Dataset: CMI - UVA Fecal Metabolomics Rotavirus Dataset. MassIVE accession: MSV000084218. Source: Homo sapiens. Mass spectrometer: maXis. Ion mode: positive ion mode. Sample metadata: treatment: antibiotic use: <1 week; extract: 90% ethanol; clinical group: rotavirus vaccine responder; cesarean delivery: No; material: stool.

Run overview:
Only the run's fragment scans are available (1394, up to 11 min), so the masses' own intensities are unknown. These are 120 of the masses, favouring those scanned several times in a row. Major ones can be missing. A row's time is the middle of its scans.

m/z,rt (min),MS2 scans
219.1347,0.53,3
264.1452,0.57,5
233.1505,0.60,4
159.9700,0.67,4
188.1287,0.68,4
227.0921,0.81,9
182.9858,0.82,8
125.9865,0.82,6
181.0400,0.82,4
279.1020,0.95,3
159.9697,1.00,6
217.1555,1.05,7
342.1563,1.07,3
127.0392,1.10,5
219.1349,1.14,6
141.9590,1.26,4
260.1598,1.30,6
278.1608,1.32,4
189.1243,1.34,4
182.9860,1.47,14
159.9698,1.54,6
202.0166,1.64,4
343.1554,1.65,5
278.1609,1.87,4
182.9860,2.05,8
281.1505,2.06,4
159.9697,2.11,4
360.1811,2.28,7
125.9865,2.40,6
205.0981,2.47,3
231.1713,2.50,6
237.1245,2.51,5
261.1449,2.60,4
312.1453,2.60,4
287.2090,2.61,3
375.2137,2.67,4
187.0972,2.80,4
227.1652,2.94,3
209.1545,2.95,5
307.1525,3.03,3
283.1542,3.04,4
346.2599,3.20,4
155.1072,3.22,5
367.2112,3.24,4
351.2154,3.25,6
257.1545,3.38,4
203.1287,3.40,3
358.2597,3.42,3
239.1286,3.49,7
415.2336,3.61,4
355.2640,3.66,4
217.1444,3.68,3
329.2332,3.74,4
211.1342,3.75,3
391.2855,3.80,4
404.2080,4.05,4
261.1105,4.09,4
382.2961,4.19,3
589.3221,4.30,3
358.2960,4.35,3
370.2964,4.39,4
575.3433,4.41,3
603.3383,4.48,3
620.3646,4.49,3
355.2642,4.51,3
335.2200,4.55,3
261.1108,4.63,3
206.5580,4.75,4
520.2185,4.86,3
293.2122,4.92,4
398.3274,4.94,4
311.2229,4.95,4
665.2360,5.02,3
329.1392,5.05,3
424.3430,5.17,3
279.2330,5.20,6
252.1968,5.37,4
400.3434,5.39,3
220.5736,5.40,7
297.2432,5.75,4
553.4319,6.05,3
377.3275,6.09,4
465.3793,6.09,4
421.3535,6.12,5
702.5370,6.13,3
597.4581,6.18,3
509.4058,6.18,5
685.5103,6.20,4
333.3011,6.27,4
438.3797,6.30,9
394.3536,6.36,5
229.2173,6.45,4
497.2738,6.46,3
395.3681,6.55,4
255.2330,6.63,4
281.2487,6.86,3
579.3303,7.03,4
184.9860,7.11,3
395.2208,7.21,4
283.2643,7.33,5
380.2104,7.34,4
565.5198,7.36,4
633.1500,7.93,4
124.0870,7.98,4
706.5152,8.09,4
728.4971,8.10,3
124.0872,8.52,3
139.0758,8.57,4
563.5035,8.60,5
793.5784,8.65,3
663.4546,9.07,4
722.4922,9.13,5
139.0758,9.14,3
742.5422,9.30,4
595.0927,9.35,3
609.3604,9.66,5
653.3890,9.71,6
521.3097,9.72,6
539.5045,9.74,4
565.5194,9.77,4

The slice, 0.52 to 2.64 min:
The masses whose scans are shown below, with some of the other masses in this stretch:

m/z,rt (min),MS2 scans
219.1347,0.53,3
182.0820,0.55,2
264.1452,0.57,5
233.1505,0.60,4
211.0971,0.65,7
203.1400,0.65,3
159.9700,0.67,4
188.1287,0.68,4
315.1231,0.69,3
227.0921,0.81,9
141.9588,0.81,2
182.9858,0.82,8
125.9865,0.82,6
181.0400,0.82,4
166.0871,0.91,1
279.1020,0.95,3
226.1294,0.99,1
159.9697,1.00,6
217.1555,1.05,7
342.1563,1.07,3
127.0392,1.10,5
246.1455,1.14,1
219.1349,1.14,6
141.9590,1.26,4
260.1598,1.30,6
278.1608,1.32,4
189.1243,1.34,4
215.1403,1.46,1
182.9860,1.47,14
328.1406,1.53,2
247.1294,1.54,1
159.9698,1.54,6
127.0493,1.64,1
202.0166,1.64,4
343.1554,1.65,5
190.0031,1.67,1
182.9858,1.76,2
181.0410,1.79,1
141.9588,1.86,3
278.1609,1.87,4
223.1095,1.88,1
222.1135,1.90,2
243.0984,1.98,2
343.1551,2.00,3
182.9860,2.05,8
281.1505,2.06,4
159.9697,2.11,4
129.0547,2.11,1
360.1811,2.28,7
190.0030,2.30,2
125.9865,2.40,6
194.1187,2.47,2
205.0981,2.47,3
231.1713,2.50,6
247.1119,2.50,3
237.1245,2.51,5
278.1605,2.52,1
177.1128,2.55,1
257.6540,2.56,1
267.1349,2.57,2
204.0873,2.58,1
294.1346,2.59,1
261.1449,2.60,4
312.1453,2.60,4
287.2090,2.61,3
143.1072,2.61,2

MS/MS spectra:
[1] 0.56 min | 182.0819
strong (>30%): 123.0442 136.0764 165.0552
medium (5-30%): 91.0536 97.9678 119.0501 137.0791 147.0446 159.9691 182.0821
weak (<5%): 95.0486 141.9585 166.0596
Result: Composition C9H12NO3+; not identified further.
Peak formulas, by exact mass:
91.0536 C7H7+
95.0486 C6H7O+
119.0501 C8H7O+
123.0442 C7H7O2+
136.0764 C8H10NO+
147.0446 C9H7O2+
165.0552 C9H9O3+
182.0821 C9H12NO3+ precursor

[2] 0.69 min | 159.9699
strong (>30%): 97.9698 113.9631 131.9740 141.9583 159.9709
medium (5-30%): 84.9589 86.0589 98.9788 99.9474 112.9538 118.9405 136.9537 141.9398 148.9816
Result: Likely inorganic or metal-containing ion.

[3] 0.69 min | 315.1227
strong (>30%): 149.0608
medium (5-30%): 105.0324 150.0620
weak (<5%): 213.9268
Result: Likely formula C18H18O5 ([M+H]+, ion C18H19O5+). This scan alone may not settle the call.
Possible structures for C18H18O5 [M+H]+ (probability):
Diethylene glycol dibenzoate, O=C(OCCOCCOC(=O)c1ccccc1)c1ccccc1, p=0.31
not listed, p=0.69
Peak formulas, by exact mass:
149.0608 C9H9O2+

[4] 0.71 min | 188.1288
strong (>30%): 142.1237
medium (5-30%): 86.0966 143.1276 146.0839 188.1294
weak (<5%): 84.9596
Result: Likely formula C9H17NO3 ([M+H]+, ion C9H18NO3+). This scan alone may not settle the call.
Possible structures for C9H17NO3 [M+H]+ (probability):
1-butyl-4-hydroxypyrrolidine-2-carboxylic acid, CCCCN1CC(O)CC1C(=O)O, p=0.07
4-methyl-2-(2-oxopropylamino)pentanoic acid, CC(=O)CNC(CC(C)C)C(=O)O, p=0.07
4-hydroxy-1-(2-methylpropyl)pyrrolidine-2-carboxylic acid, CC(C)CN1CC(O)CC1C(=O)O, p=0.05
not listed, p=0.81
Peak formulas, by exact mass:
86.0966 C5H12N+
142.1237 C8H16NO+
188.1294 C9H18NO3+ precursor

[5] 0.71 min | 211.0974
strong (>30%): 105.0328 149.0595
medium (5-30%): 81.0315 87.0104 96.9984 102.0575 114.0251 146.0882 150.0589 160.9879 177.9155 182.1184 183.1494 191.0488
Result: Likely formula C11H14O4 ([M+H]+, ion C11H15O4+).
Possible structures for C11H14O4 [M+H]+ (probability):
2-(2-Hydroxyethoxy)ethyl benzoate, O=C(OCCOCCO)c1ccccc1, p=0.38
2-(methoxymethoxy)ethyl benzoate, COCOCCOC(=O)c1ccccc1, p=0.18
not listed, p=0.44
Peak formulas, by exact mass:
105.0328 C7H5O+
149.0595 C9H9O2+

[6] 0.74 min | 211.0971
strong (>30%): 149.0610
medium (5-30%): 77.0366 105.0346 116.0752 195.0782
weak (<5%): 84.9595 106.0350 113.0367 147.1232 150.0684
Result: Likely formula C11H14O4 ([M+H]+, ion C11H15O4+).
Possible structures for C11H14O4 [M+H]+ (probability):
2-(2-Hydroxyethoxy)ethyl benzoate, O=C(OCCOCCO)c1ccccc1, p=0.38
2-(methoxymethoxy)ethyl benzoate, COCOCCOC(=O)c1ccccc1, p=0.06
not listed, p=0.56
Peak formulas, by exact mass:
105.0346 C7H5O+
149.0610 C9H9O2+

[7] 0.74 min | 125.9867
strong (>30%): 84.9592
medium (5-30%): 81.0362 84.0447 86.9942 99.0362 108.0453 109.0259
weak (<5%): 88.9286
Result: Likely calcium adduct ion: CaC3H4NO2+.

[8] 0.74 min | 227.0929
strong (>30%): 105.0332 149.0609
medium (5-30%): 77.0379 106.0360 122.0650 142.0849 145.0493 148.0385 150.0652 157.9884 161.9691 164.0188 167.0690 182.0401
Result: Ion formula probably C11H15O5+.
Possible structures for C11H14O5 [M+H]+ (probability):
O=C(OCCOCOCO)c1ccccc1 (in silico), p=0.11
not listed, p=0.89
Peak formulas, by exact mass:
77.0379 C6H5+
105.0332 C7H5O+
145.0493 C6H9O4+
149.0609 C9H9O2+

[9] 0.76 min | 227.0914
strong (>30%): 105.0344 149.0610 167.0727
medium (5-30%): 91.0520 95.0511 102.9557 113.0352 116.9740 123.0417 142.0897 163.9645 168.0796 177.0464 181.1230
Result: Likely formula C11H14O5 ([M+H]+, ion C11H15O5+). This scan alone may not settle the call.
Possible structures for C11H14O5 [M+H]+ (probability):
Genipin, COC(=O)C1=COC(O)C2C(CO)=CCC12, p=0.29
not listed, p=0.71
Peak formulas, by exact mass:
105.0344 C7H5O+
149.0610 C9H9O2+

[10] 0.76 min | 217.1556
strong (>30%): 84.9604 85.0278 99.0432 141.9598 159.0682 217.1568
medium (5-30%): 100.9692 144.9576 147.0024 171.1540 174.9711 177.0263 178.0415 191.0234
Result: Formula: undetermined. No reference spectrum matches.

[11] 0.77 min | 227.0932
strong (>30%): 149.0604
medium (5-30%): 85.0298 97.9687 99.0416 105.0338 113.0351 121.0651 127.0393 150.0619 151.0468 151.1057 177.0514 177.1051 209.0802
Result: Composition C11H15O5+; not identified further. This scan alone may not settle the call.
Possible structures for C11H14O5 [M+H]+ (probability):
Genipin, COC(=O)C1=COC(O)C2C(CO)=CCC12, p=0.10
epoxyserinone B, COC1=CC(=O)C2(C)OC23CC(C)OC13O, p=0.06
C=C1C2OC(OC)C3C1C1OC1C3(CO)O2, p=0.03
not listed, p=0.81
Peak formulas, by exact mass:
105.0338 C7H5O+
121.0651 C8H9O+
127.0393 C6H7O3+
149.0604 C9H9O2+

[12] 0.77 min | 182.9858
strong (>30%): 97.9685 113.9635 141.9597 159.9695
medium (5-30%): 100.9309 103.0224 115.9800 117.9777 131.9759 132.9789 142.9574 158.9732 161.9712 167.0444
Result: Likely inorganic or metal-containing ion.

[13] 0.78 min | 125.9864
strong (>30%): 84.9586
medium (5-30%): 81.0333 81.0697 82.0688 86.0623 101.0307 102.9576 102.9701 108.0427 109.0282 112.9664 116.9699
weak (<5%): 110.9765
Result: Likely inorganic or metal-containing ion. This scan alone may not settle the call.

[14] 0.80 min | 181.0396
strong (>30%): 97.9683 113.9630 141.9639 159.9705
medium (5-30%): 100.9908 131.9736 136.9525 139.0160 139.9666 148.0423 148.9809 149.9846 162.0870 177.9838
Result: Likely inorganic or metal-containing ion.

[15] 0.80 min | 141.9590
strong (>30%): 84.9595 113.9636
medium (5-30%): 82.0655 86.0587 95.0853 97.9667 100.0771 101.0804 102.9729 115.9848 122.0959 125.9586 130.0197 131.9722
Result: Likely inorganic or metal-containing ion.

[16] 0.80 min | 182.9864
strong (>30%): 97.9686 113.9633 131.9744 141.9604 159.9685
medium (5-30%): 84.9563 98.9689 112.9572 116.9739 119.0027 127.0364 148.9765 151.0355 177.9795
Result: Likely inorganic or metal-containing ion.

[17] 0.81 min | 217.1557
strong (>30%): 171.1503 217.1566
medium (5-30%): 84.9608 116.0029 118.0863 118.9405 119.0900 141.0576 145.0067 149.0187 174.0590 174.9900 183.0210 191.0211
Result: Ion formula probably C10H21N2O3+.

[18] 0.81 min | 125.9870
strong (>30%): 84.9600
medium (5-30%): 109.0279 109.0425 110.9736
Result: Likely inorganic or metal-containing ion.

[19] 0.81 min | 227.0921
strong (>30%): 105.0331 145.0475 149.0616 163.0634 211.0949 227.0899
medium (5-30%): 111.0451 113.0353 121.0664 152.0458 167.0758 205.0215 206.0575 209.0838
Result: Ion formula probably C11H15O5+. Some main peaks are unassigned, so the spectrum may be mixed.

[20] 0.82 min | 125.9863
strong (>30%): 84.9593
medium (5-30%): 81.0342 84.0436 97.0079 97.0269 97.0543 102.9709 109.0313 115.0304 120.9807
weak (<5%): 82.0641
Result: Likely calcium adduct ion: CaC3H4NO2+.

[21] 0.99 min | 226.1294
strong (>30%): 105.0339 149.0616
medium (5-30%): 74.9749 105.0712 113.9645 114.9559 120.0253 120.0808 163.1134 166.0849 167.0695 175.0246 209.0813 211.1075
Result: Ion formula probably C8H20NO6+. Some main peaks are unassigned, so the spectrum may be mixed.

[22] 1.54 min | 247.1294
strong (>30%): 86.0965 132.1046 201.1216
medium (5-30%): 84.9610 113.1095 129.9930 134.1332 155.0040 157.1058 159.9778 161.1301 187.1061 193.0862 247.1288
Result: Ion formula probably C10H19N2O5+. Some main peaks are unassigned, so the spectrum may be mixed.

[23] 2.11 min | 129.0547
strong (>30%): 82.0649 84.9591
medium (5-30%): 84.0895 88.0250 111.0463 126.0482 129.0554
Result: Ion formula probably C6H9O3+. This scan alone may not settle the call. Some main peaks are unassigned, so the spectrum may be mixed.

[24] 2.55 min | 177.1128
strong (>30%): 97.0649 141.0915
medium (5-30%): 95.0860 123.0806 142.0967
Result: Likely formula C8H16O4 ([M+H]+, ion C8H17O4+).
Possible structures for C8H16O4 [M+H]+ (probability):
CC(O)C1(O)CCC(O)OC1C (in silico), p=0.18
2,3-Dihydropyrenophorolic acid, CC(O)CCC(O)CCC(=O)O, p=0.04
not listed, p=0.78
Peak formulas, by exact mass:
95.0860 C7H11+
97.0649 C6H9O+
123.0806 C8H11O+
141.0915 C8H13O2+

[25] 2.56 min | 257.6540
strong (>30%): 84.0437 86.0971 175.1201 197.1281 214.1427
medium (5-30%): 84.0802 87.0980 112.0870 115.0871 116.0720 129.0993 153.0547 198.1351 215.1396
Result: Formula: undetermined. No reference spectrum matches.

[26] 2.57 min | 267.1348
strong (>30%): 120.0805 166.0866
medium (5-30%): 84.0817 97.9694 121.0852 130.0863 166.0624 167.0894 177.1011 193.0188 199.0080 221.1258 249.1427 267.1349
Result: Likely formula C13H18N2O4 ([M+H]+, ion C13H19N2O4+).
Possible structures for C13H18N2O4 [M+H]+ (probability):
H-Thr-Phe-OH, CC(O)C(N)C(=O)NC(Cc1ccccc1)C(=O)O, p=0.14
2-(2-hydroxypropylcarbamoylamino)-3-phenylpropanoic acid, CC(O)CNC(=O)NC(Cc1ccccc1)C(=O)O, p=0.03
not listed, p=0.83
Peak formulas, by exact mass:
84.0817 C5H10N+
120.0805 C8H10N+
130.0863 C6H12NO2+
166.0866 C9H12NO2+
267.1349 C13H19N2O4+ precursor

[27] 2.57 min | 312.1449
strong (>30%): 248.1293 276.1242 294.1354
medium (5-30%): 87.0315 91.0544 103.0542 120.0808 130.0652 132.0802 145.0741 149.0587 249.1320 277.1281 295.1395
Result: Likely formula C15H21NO6 ([M+H]+, ion C15H22NO6+).
Possible structures for C15H21NO6 [M+H]+ (probability):
CC1OC(O)(CNC(Cc2ccccc2)C(=O)O)C(O)C1O (in silico), p=0.13
not listed, p=0.87
Peak formulas, by exact mass:
91.0544 C7H7+
103.0542 C8H7+
120.0808 C8H10N+
130.0652 C9H8N+
132.0802 C9H10N+
248.1293 C14H18NO3+
276.1242 C15H18NO4+
294.1354 C15H20NO5+

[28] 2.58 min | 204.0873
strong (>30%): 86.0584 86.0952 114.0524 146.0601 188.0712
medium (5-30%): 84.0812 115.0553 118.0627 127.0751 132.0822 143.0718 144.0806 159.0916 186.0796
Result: Ion formula probably C8H14NO5+. Some main peaks are unassigned, so the spectrum may be mixed.

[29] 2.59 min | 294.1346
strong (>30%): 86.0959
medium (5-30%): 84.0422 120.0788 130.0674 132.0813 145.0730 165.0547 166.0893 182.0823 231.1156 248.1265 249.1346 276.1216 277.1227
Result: Appears at about the same time as scan 27, and the two masses fit one molecule, C15H21NO6, as [M+H]+ there and [M+H-H2O]+ here. So this ion is probably C15H20NO5+.
Peak formulas, by exact mass:
86.0959 C5H12N+
132.0813 C9H10N+
165.0547 C9H9O3+
182.0823 C9H12NO3+

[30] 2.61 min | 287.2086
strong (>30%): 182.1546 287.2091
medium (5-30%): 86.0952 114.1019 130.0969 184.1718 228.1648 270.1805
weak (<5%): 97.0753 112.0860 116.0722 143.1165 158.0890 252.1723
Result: Ranked ion formulas (unconfirmed): C13H27N4O3+ 0.65. Top candidate: [M+H]+ of C13H26N4O3. If C13H27N4O3+: fragment formulas: 252.1723 C13H22N3O2+, 182.1546 C11H20NO+, 130.0969 C5H12N3O+, 114.1019 C5H12N3+. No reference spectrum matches.

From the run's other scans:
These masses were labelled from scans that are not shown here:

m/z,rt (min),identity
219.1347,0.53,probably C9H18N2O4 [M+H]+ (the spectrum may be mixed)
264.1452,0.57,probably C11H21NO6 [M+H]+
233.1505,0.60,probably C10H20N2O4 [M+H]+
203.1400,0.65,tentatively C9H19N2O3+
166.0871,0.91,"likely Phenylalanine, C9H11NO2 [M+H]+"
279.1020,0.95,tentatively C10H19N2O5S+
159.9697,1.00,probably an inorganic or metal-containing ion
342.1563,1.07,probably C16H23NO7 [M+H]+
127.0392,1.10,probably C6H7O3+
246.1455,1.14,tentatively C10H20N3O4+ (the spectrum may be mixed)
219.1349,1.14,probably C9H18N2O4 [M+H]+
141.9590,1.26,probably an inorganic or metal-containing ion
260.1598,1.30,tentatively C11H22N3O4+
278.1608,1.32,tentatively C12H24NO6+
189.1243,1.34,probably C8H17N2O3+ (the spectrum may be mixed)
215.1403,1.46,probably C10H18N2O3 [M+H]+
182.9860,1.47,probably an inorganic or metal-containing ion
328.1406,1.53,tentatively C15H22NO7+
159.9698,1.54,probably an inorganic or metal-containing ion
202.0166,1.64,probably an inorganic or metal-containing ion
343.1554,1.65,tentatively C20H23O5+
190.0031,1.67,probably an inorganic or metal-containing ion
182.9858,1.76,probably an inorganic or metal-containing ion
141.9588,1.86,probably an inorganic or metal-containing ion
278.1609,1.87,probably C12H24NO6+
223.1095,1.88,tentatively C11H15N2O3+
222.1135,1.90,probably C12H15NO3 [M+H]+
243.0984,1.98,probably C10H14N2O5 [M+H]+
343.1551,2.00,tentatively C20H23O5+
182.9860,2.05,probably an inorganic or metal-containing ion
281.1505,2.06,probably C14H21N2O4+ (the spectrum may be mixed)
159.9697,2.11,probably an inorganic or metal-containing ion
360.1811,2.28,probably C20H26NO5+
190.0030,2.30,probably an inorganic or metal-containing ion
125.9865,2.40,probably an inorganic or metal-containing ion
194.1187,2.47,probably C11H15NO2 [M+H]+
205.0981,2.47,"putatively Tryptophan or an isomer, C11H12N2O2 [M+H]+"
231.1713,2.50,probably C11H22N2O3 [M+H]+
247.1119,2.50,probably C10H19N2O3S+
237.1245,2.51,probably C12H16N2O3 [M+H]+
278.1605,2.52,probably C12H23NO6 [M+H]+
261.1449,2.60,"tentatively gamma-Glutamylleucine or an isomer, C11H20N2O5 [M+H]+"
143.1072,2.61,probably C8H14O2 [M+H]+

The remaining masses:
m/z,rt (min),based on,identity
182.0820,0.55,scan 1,C9H12NO3+
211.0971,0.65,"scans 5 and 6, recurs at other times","probably C11H14O4 [M+H]+ (perhaps background, or a peak's tail)"
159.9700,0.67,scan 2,probably an inorganic or metal-containing ion
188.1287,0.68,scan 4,probably C9H17NO3 [M+H]+
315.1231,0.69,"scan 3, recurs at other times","probably C18H18O5 [M+H]+ (perhaps background, or a peak's tail)"
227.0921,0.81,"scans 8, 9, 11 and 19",probably C11H14O5 [M+H]+
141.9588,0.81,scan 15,probably an inorganic or metal-containing ion
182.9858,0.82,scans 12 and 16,probably an inorganic or metal-containing ion
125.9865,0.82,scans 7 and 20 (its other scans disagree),probably a calcium adduct ion
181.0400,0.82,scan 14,probably an inorganic or metal-containing ion
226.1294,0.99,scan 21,tentatively C8H20NO6+ (the spectrum may be mixed)
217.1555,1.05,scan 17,tentatively C10H21N2O3+
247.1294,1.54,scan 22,tentatively C10H19N2O5+ (the spectrum may be mixed)
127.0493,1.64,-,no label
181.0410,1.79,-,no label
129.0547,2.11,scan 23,tentatively C6H9O3+ (the spectrum may be mixed)
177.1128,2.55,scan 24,probably C8H16O4 [M+H]+
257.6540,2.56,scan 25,no label
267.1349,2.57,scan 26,probably C13H18N2O4 [M+H]+
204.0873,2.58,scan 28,tentatively C8H14NO5+ (the spectrum may be mixed)
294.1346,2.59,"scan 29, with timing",probably [M+H-H2O]+ of the molecule that gives 312.1453 (C15H21NO6)
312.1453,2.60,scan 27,probably C15H21NO6 [M+H]+
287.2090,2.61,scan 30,no label

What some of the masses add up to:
- At 2.60 min, 2 masses probably come from one molecule, C15H21NO6: 312.1453 [M+H]+ and 294.1346 [M+H-H2O]+.